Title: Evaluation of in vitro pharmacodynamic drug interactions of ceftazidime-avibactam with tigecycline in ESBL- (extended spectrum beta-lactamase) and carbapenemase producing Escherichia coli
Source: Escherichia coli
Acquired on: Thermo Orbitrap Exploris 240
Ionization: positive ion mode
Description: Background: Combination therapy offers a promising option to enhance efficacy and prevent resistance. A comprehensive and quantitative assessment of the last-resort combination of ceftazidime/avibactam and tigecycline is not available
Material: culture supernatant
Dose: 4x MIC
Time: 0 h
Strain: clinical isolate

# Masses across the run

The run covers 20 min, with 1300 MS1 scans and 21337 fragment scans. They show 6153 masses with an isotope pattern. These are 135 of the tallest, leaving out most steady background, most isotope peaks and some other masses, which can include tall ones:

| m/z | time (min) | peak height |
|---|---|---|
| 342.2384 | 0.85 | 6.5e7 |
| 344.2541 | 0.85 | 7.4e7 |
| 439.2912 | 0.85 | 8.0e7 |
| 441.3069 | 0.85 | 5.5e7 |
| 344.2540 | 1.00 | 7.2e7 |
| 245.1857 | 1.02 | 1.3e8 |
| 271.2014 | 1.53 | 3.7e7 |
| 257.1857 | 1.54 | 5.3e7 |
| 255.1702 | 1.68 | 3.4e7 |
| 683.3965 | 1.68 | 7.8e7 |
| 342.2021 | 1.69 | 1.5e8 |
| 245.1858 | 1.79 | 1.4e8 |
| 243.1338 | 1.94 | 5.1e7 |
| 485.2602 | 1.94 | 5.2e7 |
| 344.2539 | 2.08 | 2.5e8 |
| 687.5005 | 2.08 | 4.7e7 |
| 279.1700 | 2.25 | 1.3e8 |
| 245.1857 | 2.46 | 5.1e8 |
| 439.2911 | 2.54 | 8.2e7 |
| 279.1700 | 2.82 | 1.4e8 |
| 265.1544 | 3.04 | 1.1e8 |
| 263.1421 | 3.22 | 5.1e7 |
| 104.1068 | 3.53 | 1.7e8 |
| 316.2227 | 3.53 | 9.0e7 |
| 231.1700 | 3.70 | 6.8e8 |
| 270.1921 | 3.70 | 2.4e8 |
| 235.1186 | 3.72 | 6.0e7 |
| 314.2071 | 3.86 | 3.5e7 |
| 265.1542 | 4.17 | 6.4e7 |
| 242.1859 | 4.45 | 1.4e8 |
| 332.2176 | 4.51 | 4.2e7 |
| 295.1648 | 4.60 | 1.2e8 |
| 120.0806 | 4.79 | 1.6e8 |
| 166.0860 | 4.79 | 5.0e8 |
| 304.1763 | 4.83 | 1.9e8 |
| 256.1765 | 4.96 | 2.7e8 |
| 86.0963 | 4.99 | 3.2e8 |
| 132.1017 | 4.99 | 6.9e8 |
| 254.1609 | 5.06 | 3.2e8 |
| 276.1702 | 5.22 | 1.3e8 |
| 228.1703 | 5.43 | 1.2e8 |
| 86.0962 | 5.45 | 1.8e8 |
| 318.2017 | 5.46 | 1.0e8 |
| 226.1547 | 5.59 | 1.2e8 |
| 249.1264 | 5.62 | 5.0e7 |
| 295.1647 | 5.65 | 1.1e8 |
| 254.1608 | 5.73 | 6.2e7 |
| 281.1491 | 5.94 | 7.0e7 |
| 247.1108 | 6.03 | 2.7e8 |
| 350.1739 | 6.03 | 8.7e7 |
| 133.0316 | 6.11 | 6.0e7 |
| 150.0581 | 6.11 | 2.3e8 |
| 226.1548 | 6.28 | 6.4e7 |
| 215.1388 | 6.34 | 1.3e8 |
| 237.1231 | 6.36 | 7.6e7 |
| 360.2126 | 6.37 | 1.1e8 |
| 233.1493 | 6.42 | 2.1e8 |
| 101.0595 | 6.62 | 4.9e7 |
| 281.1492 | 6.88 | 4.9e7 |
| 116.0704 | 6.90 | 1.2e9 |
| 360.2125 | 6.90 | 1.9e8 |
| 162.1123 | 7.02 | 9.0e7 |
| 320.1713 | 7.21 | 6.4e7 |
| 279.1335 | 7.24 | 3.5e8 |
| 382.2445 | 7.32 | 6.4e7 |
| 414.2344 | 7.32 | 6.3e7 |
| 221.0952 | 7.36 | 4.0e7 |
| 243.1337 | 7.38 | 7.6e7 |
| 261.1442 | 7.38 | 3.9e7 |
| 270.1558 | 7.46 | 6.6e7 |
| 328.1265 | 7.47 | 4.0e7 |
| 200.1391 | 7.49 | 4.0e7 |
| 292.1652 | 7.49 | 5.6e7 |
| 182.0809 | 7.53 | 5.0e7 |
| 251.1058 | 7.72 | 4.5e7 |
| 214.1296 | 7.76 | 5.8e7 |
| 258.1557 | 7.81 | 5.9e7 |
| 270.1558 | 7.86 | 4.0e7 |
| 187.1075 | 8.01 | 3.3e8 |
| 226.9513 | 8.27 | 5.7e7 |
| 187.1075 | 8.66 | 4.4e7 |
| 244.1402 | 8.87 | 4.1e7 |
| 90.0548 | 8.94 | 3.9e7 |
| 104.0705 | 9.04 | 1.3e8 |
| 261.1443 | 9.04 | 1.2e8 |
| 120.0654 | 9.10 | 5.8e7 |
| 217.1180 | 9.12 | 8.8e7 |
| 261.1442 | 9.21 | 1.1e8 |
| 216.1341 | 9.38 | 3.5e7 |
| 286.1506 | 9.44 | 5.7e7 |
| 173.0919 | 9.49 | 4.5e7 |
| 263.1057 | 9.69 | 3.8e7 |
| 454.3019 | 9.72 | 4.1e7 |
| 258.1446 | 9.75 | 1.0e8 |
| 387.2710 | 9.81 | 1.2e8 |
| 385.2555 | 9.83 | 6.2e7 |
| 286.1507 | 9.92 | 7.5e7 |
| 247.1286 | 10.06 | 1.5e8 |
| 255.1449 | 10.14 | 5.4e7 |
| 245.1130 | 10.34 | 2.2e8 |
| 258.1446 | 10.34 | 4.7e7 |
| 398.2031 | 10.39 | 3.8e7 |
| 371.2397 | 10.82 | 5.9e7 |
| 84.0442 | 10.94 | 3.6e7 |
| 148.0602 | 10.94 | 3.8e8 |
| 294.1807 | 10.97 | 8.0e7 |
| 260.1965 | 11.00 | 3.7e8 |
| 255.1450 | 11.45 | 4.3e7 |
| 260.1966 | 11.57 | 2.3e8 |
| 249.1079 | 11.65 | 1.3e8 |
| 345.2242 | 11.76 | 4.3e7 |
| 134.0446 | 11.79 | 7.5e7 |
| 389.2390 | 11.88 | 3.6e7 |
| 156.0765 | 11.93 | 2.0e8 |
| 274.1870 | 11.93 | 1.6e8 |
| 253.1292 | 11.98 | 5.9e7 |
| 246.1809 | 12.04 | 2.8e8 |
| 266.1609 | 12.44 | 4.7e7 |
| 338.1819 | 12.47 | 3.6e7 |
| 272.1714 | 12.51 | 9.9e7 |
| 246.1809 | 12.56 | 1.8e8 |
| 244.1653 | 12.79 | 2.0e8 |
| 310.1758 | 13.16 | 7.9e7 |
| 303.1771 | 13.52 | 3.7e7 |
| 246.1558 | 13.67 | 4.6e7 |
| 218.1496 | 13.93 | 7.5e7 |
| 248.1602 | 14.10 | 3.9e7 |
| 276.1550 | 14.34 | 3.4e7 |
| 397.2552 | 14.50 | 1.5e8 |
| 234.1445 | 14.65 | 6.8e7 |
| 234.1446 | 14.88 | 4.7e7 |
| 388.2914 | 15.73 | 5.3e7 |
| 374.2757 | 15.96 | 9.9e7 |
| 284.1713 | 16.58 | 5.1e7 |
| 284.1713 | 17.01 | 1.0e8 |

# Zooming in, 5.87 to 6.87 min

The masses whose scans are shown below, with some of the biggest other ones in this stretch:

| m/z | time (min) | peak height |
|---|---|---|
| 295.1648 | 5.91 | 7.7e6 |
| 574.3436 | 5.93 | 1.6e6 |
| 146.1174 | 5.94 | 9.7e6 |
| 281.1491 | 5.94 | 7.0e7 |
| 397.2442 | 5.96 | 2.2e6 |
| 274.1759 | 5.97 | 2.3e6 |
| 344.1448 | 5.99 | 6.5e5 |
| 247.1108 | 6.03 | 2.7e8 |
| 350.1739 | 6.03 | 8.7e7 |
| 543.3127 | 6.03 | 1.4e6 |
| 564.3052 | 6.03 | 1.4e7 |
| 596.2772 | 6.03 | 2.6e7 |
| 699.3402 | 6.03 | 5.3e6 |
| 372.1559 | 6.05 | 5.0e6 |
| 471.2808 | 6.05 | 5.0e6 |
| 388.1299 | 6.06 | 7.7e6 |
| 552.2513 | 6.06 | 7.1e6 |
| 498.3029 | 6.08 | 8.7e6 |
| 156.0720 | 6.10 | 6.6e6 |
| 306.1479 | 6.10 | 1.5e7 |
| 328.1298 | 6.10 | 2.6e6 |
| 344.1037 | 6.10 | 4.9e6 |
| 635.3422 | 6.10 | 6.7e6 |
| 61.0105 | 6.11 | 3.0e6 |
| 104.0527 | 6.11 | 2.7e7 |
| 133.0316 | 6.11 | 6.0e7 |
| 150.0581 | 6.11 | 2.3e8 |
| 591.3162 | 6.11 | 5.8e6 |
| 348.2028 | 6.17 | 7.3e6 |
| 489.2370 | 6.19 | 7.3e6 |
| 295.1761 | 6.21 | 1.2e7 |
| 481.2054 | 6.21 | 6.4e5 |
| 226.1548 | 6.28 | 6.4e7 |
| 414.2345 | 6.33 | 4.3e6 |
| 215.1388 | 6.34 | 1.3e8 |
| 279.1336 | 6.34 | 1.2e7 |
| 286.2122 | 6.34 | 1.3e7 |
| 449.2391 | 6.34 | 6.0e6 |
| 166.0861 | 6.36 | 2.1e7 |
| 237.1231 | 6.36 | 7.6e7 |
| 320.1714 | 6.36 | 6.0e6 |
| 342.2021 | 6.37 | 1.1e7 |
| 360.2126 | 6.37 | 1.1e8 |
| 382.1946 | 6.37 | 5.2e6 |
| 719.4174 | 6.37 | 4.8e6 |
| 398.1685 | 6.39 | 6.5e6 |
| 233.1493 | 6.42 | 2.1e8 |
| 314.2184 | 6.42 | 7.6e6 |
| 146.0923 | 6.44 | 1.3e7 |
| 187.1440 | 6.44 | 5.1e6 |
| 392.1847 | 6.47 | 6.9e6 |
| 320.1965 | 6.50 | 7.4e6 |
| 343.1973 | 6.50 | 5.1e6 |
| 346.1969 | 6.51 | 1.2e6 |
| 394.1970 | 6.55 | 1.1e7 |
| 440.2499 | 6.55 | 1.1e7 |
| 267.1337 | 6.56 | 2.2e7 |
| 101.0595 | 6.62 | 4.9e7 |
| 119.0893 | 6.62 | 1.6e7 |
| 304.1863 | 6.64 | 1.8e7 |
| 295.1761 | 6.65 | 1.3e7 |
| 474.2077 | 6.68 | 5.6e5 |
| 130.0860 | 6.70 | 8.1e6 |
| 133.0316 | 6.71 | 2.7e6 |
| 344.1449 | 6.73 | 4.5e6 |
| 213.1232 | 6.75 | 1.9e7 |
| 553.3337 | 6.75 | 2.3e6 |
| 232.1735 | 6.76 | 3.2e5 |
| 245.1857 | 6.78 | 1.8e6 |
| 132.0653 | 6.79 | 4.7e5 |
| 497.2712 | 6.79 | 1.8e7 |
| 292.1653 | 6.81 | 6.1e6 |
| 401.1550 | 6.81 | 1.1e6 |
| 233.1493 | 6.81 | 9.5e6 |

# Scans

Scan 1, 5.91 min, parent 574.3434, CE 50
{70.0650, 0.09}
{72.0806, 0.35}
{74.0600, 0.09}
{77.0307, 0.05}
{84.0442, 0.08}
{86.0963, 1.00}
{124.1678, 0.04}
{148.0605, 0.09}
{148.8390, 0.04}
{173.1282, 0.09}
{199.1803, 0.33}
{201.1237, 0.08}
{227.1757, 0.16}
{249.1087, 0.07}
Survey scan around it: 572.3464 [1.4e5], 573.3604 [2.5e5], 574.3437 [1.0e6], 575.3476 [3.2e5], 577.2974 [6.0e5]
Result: The ion is C26H48N5O9+. Estimated probability 0.99.
Fragment ions:
249.1087 C9H17N2O6+
227.1757 C12H23N2O2+
201.1237 C9H17N2O3+
199.1803 C11H23N2O+
173.1282 C8H17N2O2+
148.0605 C5H10NO4+
86.0963 C5H12N+
84.0442 C4H6NO+
74.0600 C3H8NO+
72.0806 C4H10N+
70.0650 C4H8N+

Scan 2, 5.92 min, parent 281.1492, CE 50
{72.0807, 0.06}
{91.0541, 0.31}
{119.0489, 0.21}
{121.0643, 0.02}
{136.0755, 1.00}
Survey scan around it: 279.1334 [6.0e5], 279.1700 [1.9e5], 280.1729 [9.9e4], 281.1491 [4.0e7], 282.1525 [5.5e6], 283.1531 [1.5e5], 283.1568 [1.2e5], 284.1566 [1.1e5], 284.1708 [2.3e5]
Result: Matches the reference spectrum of Tyrosyl-Valine. Formula C14H20N2O4, ion [M+H]+, structure CC(C)C(NC(=O)C(N)Cc1ccc(O)cc1)C(=O)O.
Fragment ions:
136.0755 C8H10NO+ tyrosine immonium
121.0643 C8H9O+
119.0489 C8H7O+
91.0541 C7H7+ benzyl/tropylium
72.0807 C4H10N+ valine immonium

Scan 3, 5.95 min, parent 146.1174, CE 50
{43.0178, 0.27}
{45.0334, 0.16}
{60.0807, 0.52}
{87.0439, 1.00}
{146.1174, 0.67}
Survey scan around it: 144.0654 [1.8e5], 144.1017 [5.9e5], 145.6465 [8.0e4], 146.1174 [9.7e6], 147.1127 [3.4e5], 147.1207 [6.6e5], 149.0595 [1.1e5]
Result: The ion is C7H16NO2+. Estimated probability 1.00.
Fragment ions:
146.1174 precursor
87.0439 C4H7O2+ (loss of C3H9N)
60.0807 C3H10N+ (loss of C4H6O2)
45.0334 C2H5O+
43.0178 C2H3O+

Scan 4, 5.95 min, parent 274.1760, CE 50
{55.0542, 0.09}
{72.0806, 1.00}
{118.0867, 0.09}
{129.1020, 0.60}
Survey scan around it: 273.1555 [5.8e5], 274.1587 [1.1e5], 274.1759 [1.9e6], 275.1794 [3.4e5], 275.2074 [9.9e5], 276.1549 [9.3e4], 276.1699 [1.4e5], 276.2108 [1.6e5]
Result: Likely formula C12H23N3O4 ([M+H]+, ion C12H24N3O4+). Estimated probability 0.78. Class: Carboxylic acids and derivatives.
Fragment ions:
129.1020 C6H13N2O+
118.0867 C5H12NO2+
72.0806 C4H10N+
55.0542 C4H7+
Candidates for C12H23N3O4 [M+H]+, with the chance of each:
0.15 Gly-Val-Val, CC(C)C(NC(=O)C(NC(=O)CN)C(C)C)C(=O)O
0.85 not listed

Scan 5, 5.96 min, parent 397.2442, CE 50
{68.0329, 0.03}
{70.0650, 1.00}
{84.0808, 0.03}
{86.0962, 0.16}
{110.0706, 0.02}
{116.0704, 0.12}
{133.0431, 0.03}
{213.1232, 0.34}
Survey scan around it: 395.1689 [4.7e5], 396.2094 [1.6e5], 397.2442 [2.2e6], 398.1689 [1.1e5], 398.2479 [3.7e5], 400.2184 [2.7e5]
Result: Likely formula C19H32N4O5 ([M+H]+, ion C19H33N4O5+). Estimated probability 0.99.
Fragment ions:
213.1232 C10H17N2O3+
116.0704 C5H10NO2+
86.0962 C5H12N+
70.0650 C4H8N+
Candidates for C19H32N4O5 [M+H]+, with the chance of each:
0.05 CC(C)CC(N)C(=O)NC(C)C(=O)N1CCCC1C(=O)N1CCCC1C(=O)O (in silico)
0.04 CC(C)CC(NC(=O)C(C)N)C(=O)N1CCCC1C(=O)N1CCCC1C(=O)O (in silico)
0.04 CCC(C)C(NC(=O)C(C)N)C(=O)N1CCCC1C(=O)N1CCCC1C(=O)O (in silico)
0.03 CCC(C)C(N)C(=O)NC(C)C(=O)N1CCCC1C(=O)N1CCCC1C(=O)O (in silico)
0.84 not listed

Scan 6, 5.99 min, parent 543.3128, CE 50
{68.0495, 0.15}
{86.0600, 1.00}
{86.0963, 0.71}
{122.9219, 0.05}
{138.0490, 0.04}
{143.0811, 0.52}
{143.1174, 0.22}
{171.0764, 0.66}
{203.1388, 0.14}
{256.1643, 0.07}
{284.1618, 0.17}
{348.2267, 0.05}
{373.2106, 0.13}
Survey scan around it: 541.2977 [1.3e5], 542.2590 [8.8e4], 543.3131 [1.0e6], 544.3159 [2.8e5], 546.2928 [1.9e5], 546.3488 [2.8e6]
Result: Likely formula C24H42N6O8 ([M+H]+, ion C24H43N6O8+). Estimated probability 0.99.
Fragment ions:
284.1618 C15H24O5+•
203.1388 C9H19N2O3+
171.0764 C7H11N2O3+
143.1174 C7H15N2O+
143.0811 C6H11N2O2+
86.0963 C5H12N+
86.0600 C4H8NO+
68.0495 C4H6N+

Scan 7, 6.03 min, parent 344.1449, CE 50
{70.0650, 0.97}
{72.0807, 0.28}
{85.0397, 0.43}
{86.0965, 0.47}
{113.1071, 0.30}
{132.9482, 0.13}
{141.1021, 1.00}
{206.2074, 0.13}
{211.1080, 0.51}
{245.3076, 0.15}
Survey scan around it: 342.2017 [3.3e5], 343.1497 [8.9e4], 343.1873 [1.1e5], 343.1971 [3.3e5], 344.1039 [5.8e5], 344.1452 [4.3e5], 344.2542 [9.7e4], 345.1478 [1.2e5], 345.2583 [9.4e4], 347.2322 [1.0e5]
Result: Ion formula probably C14H22N3O7+. This spectrum alone may not be enough to confirm it. Estimated probability 0.83. The spectrum may be mixed.
Fragment ions:
211.1080 C10H15N2O3+
141.1021 C7H13N2O+
113.1071 C6H13N2+
86.0965 C5H12N+
85.0397 C3H5N2O+
72.0807 C4H10N+
70.0650 C4H8N+

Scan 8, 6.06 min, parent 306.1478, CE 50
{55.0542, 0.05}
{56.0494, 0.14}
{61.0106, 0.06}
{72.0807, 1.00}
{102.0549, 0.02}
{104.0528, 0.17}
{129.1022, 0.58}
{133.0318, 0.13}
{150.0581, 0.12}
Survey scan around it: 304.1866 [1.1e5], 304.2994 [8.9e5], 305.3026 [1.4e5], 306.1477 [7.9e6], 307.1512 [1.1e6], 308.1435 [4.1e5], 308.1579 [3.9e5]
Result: Likely formula C12H23N3O4S ([M+H]+, ion C12H24N3O4S+). Estimated probability 0.98.
Fragment ions:
150.0581 C5H12NO2S+
133.0318 C5H9O2S+
129.1022 C6H13N2O+
104.0528 C4H10NS+
72.0807 C4H10N+
61.0106 C2H5S+
56.0494 C3H6N+
55.0542 C4H7+
Candidates for C12H23N3O4S [M+H]+, with the chance of each:
0.23 Val-Gly-Met, CSCCC(NC(=O)CNC(=O)C(N)C(C)C)C(=O)O
0.10 Gly-Val-Met, CSCCC(NC(=O)C(NC(=O)CN)C(C)C)C(=O)O
0.67 not listed

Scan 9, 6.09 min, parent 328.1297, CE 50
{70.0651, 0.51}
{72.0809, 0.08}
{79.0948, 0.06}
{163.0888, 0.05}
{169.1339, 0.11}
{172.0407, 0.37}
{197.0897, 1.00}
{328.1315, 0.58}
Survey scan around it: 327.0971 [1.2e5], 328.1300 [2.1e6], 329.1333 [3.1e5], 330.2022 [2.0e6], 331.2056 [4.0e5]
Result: Comes out with scan 8, and the two masses fit one molecule, C12H23N3O4S, as [M+H]+ there and [M+Na]+ here. The ion is then C12H23N3NaO4S+.
Fragment ions:
328.1315 precursor
197.0897 C7H14N2NaO3+
172.0407 C5H11NNaO2S+
169.1339 C9H17N2O+
72.0809 C4H10N+
70.0651 C4H8N+
Candidates for C12H23N3O4S [M+Na]+, with the chance of each:
0.14 Gly-Val-Met, CSCCC(NC(=O)C(NC(=O)CN)C(C)C)C(=O)O
0.03 Val-Gly-Met, CSCCC(NC(=O)CNC(=O)C(N)C(C)C)C(=O)O
0.83 not listed

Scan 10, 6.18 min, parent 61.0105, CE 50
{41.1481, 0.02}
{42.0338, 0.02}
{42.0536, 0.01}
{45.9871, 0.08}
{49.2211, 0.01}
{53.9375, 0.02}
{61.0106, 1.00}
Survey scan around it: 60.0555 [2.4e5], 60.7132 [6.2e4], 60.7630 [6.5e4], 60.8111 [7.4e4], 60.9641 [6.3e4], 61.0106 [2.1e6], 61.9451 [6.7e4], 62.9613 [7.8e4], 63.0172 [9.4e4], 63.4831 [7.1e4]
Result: Likely inorganic or metal-containing ion. Estimated probability 0.65.

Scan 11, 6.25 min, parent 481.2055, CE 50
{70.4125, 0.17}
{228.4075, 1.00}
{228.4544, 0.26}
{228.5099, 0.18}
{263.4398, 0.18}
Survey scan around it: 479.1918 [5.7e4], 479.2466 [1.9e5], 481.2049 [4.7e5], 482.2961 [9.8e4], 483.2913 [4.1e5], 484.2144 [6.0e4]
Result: The ion is C20H34KN4O7+. This ion alone may not settle the call. Much of the strong signal is not assigned to this ion.

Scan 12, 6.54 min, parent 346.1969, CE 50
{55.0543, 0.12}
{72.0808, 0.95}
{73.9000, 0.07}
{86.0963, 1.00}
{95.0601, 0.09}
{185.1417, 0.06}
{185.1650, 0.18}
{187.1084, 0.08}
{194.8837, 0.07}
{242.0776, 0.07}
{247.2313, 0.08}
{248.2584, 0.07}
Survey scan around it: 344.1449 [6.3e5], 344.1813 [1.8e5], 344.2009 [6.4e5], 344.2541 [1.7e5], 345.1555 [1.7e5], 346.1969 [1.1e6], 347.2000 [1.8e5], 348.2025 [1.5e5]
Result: [M+H]+ of C15H27N3O6; a weak lead is Leu-Asp-Val, CC(C)CC(N)C(=O)NC(CC(=O)O)C(=O)NC(C(=O)O)C(C)C or something close to it. Estimated probability 0.50.
Fragment ions:
187.1084 C8H15N2O3+
185.1650 C10H21N2O+
95.0601 C5H7N2+
86.0963 C5H12N+
72.0808 C4H10N+
55.0543 C4H7+

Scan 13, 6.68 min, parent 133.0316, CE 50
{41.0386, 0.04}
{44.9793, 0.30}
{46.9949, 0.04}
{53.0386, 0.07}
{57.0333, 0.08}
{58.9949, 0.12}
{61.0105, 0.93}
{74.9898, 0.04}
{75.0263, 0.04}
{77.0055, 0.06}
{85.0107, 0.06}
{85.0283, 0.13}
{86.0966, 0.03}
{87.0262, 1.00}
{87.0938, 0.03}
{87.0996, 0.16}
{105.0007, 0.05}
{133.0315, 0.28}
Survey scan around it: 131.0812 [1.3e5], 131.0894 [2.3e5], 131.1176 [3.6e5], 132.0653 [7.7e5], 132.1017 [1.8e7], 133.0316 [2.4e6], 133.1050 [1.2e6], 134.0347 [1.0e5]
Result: Likely formula C5H8O2S ([M+H]+, ion C5H9O2S+). Estimated probability 0.91.
Fragment ions:
133.0315 precursor
105.0007 C3H5O2S+ (loss of C2H4)
87.0262 C4H7S+ (loss of CH2O2)
85.0283 C4H5O2+ (loss of CH4S)
85.0107 C4H5S+ (loss of CH4O2)
77.0055 C2H5OS+ (loss of C3H4O)
75.0263 C3H7S+ (loss of C2H2O2)
74.9898 C2H3OS+ (loss of C3H6O)
61.0105 C2H5S+ (loss of C3H4O2)
58.9949 C2H3S+ (loss of C3H6O2)
57.0333 C3H5O+ (loss of C2H4OS)
53.0386 C4H5+ (loss of CH4O2S)
44.9793 CHS+ (loss of C4H8O2)
Candidates for C5H8O2S [M+H]+, with the chance of each:
0.42 3-methylsulfanyloxolan-2-one, CSC1CCOC1=O
0.58 not listed

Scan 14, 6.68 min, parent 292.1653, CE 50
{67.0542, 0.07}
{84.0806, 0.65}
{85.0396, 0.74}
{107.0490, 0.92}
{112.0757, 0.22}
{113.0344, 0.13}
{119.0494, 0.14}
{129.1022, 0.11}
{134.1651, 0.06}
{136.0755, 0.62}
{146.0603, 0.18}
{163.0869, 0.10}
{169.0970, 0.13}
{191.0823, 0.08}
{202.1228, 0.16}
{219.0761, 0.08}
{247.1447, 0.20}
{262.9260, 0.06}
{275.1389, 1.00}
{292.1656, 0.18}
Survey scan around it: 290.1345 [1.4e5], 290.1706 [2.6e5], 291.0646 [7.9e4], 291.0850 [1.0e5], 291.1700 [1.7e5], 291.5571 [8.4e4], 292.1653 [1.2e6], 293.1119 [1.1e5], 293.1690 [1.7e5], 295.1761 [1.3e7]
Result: The ion is C15H22N3O3+. Estimated probability 0.99.
Fragment ions:
292.1656 precursor
275.1389 C15H19N2O3+ (loss of NH3)
247.1447 C14H19N2O2+ (loss of CH3NO)
219.0761 C11H11N2O3+ (loss of C4H11N)
202.1228 C13H16NO+ (loss of C2H6N2O2)
191.0823 C10H11N2O2+
169.0970 C8H13N2O2+
163.0869 C9H11N2O+
146.0603 C9H8NO+
136.0755 C8H10NO+
129.1022 C6H13N2O+
119.0494 C8H7O+
113.0344 C4H5N2O2+
112.0757 C6H10NO+
107.0490 C7H7O+
85.0396 C3H5N2O+
84.0806 C5H10N+
67.0542 C5H7+

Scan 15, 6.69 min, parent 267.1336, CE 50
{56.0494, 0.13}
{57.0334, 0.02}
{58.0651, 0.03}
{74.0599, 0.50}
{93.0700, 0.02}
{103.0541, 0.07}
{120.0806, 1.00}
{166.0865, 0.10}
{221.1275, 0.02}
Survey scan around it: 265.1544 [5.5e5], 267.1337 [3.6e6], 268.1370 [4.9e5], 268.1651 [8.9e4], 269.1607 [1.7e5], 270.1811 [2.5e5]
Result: C13H18N2O4, [M+H]+: H-Thr-Phe-OH or an isomer (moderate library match). CC(O)C(N)C(=O)NC(Cc1ccccc1)C(=O)O.
Fragment ions:
221.1275 C12H17N2O2+ (loss of CH2O2)
166.0865 C9H12NO2+
120.0806 C8H10N+
74.0599 C3H8NO+
58.0651 C3H8N+
57.0334 C3H5O+
56.0494 C3H6N+

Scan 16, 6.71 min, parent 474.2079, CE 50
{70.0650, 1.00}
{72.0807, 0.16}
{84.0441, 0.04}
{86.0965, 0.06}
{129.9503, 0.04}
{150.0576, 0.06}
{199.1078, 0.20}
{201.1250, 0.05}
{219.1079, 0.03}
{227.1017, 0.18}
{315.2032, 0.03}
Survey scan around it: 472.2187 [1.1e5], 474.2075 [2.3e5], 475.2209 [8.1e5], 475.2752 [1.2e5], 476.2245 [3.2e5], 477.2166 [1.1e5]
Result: Fragments with one fitting formula: 86.0965 C5H12N+, 72.0807 C4H10N+, 70.0650 C4H8N+. Commonly read as 70.0650 (proline immonium), though other structures fit.

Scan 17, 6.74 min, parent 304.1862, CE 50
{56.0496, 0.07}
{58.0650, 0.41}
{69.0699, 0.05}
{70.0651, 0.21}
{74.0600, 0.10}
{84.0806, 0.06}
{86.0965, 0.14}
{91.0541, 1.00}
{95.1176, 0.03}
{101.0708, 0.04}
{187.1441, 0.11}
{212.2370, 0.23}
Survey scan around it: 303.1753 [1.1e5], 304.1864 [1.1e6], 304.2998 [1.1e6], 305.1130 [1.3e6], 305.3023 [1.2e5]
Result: [M+H]+ of C13H25N3O5; a weak lead is Thr-Ile-Ala, CCC(C)C(NC(=O)C(N)C(C)O)C(=O)NC(C)C(=O)O or something close to it. A better scan would help confirm this. Estimated probability 0.56. The spectrum may be mixed.
Fragment ions:
187.1441 C9H19N2O2+
91.0541 C7H7+
86.0965 C5H12N+
84.0806 C5H10N+
74.0600 C3H8NO+
70.0651 C4H8N+
69.0699 C5H9+
58.0650 C3H8N+
56.0496 C3H6N+

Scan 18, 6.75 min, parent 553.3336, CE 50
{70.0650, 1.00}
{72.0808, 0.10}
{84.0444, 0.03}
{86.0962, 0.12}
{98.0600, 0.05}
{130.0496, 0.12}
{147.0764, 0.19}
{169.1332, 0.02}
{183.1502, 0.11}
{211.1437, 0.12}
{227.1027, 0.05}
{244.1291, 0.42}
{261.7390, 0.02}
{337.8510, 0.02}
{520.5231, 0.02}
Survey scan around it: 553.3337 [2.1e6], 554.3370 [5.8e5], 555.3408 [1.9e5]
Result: [M+H]+ of C26H44N6O7; a weak lead is CC(C)CC(N)C(=O)N1CCCC1C(=O)NC(C(=O)N1CCCC1C(=O)NC(CCC(N)=O)C(=O)O)C(C)C or something close to it. Estimated probability 0.54.
Fragment ions:
244.1291 C10H18N3O4+
227.1027 C10H15N2O4+
211.1437 C11H19N2O2+
147.0764 C5H11N2O3+
130.0496 C5H8NO3+
98.0600 C5H8NO+
86.0962 C5H12N+
72.0808 C4H10N+
70.0650 C4H8N+

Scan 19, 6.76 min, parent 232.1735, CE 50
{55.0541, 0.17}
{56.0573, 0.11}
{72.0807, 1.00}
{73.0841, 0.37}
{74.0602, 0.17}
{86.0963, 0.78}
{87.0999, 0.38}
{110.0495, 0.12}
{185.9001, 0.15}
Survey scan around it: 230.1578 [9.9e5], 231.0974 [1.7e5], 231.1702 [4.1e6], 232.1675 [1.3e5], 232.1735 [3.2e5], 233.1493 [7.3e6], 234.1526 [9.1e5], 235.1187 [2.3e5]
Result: [M+H]+ of C11H22N2O3; a weak lead is ValylIsoleucine, CCC(C)C(NC(=O)C(N)C(C)C)C(=O)O or something close to it. What was isolated is the M+1 isotope of that ion. Estimated probability 0.51.

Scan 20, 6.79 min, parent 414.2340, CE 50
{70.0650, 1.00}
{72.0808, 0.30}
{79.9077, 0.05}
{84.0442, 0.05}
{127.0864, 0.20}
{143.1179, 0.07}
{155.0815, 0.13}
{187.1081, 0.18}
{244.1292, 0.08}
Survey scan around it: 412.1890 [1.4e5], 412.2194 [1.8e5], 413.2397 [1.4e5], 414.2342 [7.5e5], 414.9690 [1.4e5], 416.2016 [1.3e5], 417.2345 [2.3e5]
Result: [M+H]+ of C18H31N5O6; a weak lead is CC(N)C(=O)NC(C(=O)NCC(=O)N1CCCC1C(=O)NC(C)C(=O)O)C(C)C or something close to it. Estimated probability 0.51.
Fragment ions:
244.1292 C10H18N3O4+
187.1081 C8H15N2O3+
155.0815 C7H11N2O2+
143.1179 C7H15N2O+
127.0864 C6H11N2O+
84.0442 C4H6NO+
72.0808 C4H10N+
70.0650 C4H8N+
Candidates for C18H31N5O6 [M+H]+, with the chance of each:
0.39 CC(N)C(=O)NC(C(=O)NCC(=O)N1CCCC1C(=O)NC(C)C(=O)O)C(C)C
0.03 CC(NC(=O)C1CCCN1C(=O)CNC(=O)C(C)NC(=O)C(N)C(C)C)C(=O)O (in silico)
0.58 not listed

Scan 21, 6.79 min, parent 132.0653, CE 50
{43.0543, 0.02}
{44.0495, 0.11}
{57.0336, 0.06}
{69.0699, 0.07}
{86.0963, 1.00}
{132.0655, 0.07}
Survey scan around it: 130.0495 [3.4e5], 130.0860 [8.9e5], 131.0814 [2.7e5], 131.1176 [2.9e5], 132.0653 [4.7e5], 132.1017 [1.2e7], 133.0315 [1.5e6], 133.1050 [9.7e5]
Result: The ion is C5H10NO3+. Much of the strong signal is not assigned to this ion. The spectrum may be mixed.

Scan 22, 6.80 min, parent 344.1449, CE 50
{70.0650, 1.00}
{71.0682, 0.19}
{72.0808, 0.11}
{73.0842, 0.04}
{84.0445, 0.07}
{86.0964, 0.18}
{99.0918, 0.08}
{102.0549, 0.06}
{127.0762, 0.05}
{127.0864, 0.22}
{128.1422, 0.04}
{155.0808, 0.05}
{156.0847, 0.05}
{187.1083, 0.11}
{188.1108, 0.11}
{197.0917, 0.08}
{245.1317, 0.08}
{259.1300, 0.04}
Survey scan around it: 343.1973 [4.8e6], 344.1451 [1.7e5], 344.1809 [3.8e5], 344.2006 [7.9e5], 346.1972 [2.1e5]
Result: Likely formula C14H21N3O7 ([M+H]+, ion C14H22N3O7+). Estimated probability 0.86. The spectrum may be mixed.
Fragment ions:
197.0917 C9H13N2O3+
187.1083 C8H15N2O3+
155.0808 C7H11N2O2+
127.0864 C6H11N2O+
127.0762 C7H11O2+
102.0549 C4H8NO2+
99.0918 C5H11N2+
86.0964 C5H12N+
84.0445 C4H6NO+
72.0808 C4H10N+
70.0650 C4H8N+

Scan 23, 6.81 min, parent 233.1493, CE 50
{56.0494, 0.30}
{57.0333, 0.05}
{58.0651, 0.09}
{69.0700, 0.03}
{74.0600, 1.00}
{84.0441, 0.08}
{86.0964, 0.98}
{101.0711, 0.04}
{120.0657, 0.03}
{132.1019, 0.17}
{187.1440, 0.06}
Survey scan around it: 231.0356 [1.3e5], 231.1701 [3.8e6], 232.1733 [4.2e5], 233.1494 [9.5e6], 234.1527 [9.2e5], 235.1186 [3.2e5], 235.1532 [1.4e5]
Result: Likely formula C10H20N2O4 ([M+H]+, ion C10H21N2O4+). Estimated probability 0.98.
Fragment ions:
187.1440 C9H19N2O2+ (loss of CH2O2)
132.1019 C6H14NO2+
86.0964 C5H12N+
84.0441 C4H6NO+
74.0600 C3H8NO+
58.0651 C3H8N+
57.0333 C3H5O+
56.0494 C3H6N+

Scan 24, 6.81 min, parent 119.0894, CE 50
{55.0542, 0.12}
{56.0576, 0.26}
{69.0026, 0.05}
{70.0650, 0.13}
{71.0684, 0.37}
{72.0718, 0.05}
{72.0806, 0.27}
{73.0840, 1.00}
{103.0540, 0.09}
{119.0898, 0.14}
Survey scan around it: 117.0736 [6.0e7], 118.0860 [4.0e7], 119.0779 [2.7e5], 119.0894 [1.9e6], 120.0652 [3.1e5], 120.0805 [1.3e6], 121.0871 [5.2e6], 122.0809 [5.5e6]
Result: The ion is C5H12NO2+. What was isolated is the M+1 isotope of that ion.

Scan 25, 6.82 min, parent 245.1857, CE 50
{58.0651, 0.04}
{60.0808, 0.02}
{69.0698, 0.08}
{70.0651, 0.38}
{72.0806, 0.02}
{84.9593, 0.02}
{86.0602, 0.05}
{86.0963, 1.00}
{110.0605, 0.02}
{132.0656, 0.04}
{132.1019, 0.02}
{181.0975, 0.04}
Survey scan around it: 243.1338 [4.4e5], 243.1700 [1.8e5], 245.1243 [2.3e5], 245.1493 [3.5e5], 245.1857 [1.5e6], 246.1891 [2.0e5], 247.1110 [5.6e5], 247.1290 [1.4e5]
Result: [M+H]+ of C12H24N2O3; a weak lead is H-Leu-Ile-OH, CCC(C)C(NC(=O)C(N)CC(C)C)C(=O)O or something close to it. Estimated probability 0.57.
Fragment ions:
86.0963 C5H12N+
86.0602 C4H8NO+
70.0651 C4H8N+
69.0698 C5H9+
58.0651 C3H8N+

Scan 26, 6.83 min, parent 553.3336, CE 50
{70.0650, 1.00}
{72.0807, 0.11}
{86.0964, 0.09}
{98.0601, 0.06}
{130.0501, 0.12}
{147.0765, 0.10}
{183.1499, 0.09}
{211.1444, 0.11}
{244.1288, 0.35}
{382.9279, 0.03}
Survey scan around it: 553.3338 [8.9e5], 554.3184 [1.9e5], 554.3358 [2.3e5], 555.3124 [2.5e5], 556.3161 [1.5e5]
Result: [M+H]+ of C26H44N6O7; a weak lead is CC(C)CC(N)C(=O)N1CCCC1C(=O)NC(C(=O)N1CCCC1C(=O)NC(CCC(N)=O)C(=O)O)C(C)C or something close to it. Estimated probability 0.53.
Fragment ions:
244.1288 C10H18N3O4+
211.1444 C11H19N2O2+
183.1499 C10H19N2O+
147.0765 C5H11N2O3+
130.0501 C5H8NO3+
98.0601 C5H8NO+
86.0964 C5H12N+
72.0807 C4H10N+
70.0650 C4H8N+

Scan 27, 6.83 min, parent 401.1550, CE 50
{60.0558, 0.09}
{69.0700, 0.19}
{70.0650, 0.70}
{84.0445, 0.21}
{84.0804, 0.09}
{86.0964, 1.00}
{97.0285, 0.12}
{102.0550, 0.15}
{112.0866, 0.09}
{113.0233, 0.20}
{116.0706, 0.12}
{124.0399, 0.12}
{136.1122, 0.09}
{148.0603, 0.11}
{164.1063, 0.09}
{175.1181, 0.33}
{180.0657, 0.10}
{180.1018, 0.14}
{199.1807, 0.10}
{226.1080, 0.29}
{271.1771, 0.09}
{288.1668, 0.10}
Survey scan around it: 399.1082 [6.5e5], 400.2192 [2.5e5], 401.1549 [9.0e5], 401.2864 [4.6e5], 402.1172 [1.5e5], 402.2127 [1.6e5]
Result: Fragments with one fitting formula: 148.0603 C5H10NO4+, 136.1122 C9H14N+, 116.0706 C5H10NO2+, 113.0233 C5H5O3+, 112.0866 C5H10N3+, 102.0550 C4H8NO2+, 97.0285 C5H5O2+, 86.0964 C5H12N+, 84.0804 C5H10N+, 84.0445 C4H6NO+, 70.0650 C4H8N+, 69.0700 C5H9+. Commonly read as 86.0964 (leucine or isoleucine immonium), 84.0445 (glutamate or glutamine fragment), 70.0650 (proline immonium), though other structures fit.

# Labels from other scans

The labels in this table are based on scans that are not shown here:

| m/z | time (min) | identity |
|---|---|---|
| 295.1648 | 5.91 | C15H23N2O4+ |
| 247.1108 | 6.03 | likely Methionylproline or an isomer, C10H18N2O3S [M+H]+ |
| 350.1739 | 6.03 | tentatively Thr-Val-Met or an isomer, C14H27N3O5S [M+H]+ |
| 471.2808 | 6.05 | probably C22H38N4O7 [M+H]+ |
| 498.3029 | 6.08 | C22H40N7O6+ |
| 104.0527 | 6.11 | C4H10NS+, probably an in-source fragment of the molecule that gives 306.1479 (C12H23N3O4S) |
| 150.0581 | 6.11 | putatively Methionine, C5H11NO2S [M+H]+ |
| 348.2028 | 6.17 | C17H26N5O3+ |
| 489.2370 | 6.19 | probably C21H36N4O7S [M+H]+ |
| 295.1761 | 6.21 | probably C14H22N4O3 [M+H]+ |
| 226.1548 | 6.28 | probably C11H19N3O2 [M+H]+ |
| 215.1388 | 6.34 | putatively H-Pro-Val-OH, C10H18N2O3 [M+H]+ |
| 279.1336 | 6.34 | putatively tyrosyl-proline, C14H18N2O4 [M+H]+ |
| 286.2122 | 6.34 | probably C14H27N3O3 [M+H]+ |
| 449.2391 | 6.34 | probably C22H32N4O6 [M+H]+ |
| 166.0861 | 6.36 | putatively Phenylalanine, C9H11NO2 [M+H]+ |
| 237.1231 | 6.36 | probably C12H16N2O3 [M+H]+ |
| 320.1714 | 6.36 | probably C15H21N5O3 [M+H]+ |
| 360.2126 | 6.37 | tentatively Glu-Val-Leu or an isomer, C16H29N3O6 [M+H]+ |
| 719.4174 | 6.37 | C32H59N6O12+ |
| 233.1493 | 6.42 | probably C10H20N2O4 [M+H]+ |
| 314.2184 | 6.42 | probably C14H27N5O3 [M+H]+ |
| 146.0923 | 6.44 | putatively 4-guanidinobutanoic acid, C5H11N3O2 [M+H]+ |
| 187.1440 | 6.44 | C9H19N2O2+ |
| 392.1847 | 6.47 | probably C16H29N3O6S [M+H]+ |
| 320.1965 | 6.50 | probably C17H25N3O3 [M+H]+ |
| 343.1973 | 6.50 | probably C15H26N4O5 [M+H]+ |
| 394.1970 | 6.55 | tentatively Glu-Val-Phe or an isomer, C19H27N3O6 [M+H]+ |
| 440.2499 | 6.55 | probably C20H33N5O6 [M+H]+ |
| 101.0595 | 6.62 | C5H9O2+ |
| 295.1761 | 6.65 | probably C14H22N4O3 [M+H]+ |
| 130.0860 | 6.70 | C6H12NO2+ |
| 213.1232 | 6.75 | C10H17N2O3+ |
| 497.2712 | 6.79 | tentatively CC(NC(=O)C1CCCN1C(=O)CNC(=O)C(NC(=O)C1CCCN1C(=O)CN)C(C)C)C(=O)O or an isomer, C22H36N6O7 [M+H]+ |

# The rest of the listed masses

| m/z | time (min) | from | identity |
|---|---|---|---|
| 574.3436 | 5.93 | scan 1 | C26H48N5O9+ |
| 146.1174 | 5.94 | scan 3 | C7H16NO2+ |
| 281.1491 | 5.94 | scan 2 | putatively Tyrosyl-Valine, C14H20N2O4 [M+H]+ |
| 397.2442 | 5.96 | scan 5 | probably C19H32N4O5 [M+H]+ |
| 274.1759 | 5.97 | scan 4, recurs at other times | probably C12H23N3O4 [M+H]+ (perhaps background, or a peak's tail) |
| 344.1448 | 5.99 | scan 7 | tentatively C14H22N3O7+ (the spectrum may be mixed) |
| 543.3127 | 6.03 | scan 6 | probably C24H42N6O8 [M+H]+ |
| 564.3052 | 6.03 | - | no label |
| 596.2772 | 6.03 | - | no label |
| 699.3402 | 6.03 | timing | probably [2M+H]+ of the molecule that gives 350.1739 (tentatively Thr-Val-Met or an isomer) |
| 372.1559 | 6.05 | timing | probably [M+Na]+ of the molecule that gives 350.1739 (tentatively Thr-Val-Met or an isomer) |
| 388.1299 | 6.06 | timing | probably [M+K]+ of the molecule that gives 350.1739 (tentatively Thr-Val-Met or an isomer) |
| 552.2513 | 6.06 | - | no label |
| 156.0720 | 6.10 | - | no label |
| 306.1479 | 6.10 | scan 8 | probably C12H23N3O4S [M+H]+ |
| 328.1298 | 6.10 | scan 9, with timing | probably [M+Na]+ of the molecule that gives 306.1479 (C12H23N3O4S) |
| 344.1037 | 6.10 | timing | probably [M+K]+ of the molecule that gives 306.1479 (C12H23N3O4S) |
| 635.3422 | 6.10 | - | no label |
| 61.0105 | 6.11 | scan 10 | probably an inorganic or metal-containing ion |
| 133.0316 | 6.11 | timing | probably [M+H-NH3]+ of the molecule that gives 150.0581 (putatively Methionine) |
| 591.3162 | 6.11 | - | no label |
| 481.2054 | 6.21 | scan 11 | probably C20H34KN4O7+ (the spectrum may be mixed) |
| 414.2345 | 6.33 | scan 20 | tentatively CC(N)C(=O)NC(C(=O)NCC(=O)N1CCCC1C(=O)NC(C)C(=O)O)C(C)C or an isomer, C18H31N5O6 [M+H]+ |
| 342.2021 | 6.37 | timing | probably [M+H-H2O]+ of the molecule that gives 360.2126 (tentatively Glu-Val-Leu or an isomer) |
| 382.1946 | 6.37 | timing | probably [M+Na]+ of the molecule that gives 360.2126 (tentatively Glu-Val-Leu or an isomer) |
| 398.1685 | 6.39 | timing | probably [M+K]+ of the molecule that gives 360.2126 (tentatively Glu-Val-Leu or an isomer) |
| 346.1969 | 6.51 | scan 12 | tentatively Leu-Asp-Val or an isomer, C15H27N3O6 [M+H]+ |
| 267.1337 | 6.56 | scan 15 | tentatively H-Thr-Phe-OH or an isomer, C13H18N2O4 [M+H]+ |
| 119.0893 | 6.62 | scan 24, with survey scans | probably an isotope peak of 118.0860 |
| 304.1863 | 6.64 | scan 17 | tentatively Thr-Ile-Ala or an isomer, C13H25N3O5 [M+H]+ (the spectrum may be mixed) |
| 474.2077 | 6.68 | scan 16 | no label |
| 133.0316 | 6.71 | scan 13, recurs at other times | probably C5H8O2S [M+H]+ (perhaps background, or a peak's tail) |
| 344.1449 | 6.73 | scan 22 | probably C14H21N3O7 [M+H]+ (the spectrum may be mixed) |
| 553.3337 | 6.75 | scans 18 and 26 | tentatively CC(C)CC(N)C(=O)N1CCCC1C(=O)NC(C(=O)N1CCCC1C(=O)NC(CCC(N)=O)C(=O)O)C(C)C or an isomer, C26H44N6O7 [M+H]+ |
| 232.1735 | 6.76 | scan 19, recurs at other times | perhaps an isotope peak of C11H23N2O3+ (perhaps background, or a peak's tail) |
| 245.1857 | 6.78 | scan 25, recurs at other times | tentatively H-Leu-Ile-OH or an isomer, C12H24N2O3 [M+H]+ (perhaps background, or a peak's tail) |
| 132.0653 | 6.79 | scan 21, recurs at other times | probably C5H10NO3+ (the spectrum may be mixed) (perhaps background, or a peak's tail) |
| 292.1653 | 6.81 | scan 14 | C15H22N3O3+ |
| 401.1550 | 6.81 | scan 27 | no label |
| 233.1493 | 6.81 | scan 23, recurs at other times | probably C10H20N2O4 [M+H]+ (perhaps background, or a peak's tail) |

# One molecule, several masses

- At 6.03 min, 4 masses probably come from one molecule, tentatively Thr-Val-Met or an isomer (C14H27N3O5S): 350.1739 [M+H]+, 372.1559 [M+Na]+, 388.1299 [M+K]+ and 699.3402 [2M+H]+.
- At 6.10 min, 4 masses probably come from one molecule, C12H23N3O4S: 306.1479 [M+H]+, 328.1298 [M+Na]+, 344.1037 [M+K]+ and 104.0527 fragment.
- At 6.11 min, 2 masses probably come from one molecule, putatively Methionine (C5H11NO2S): 150.0581 [M+H]+ and 133.0316 [M+H-NH3]+.
- At 6.37 min, 4 masses probably come from one molecule, tentatively Glu-Val-Leu or an isomer (C16H29N3O6): 360.2126 [M+H]+, 382.1946 [M+Na]+, 398.1685 [M+K]+ and 342.2021 [M+H-H2O]+.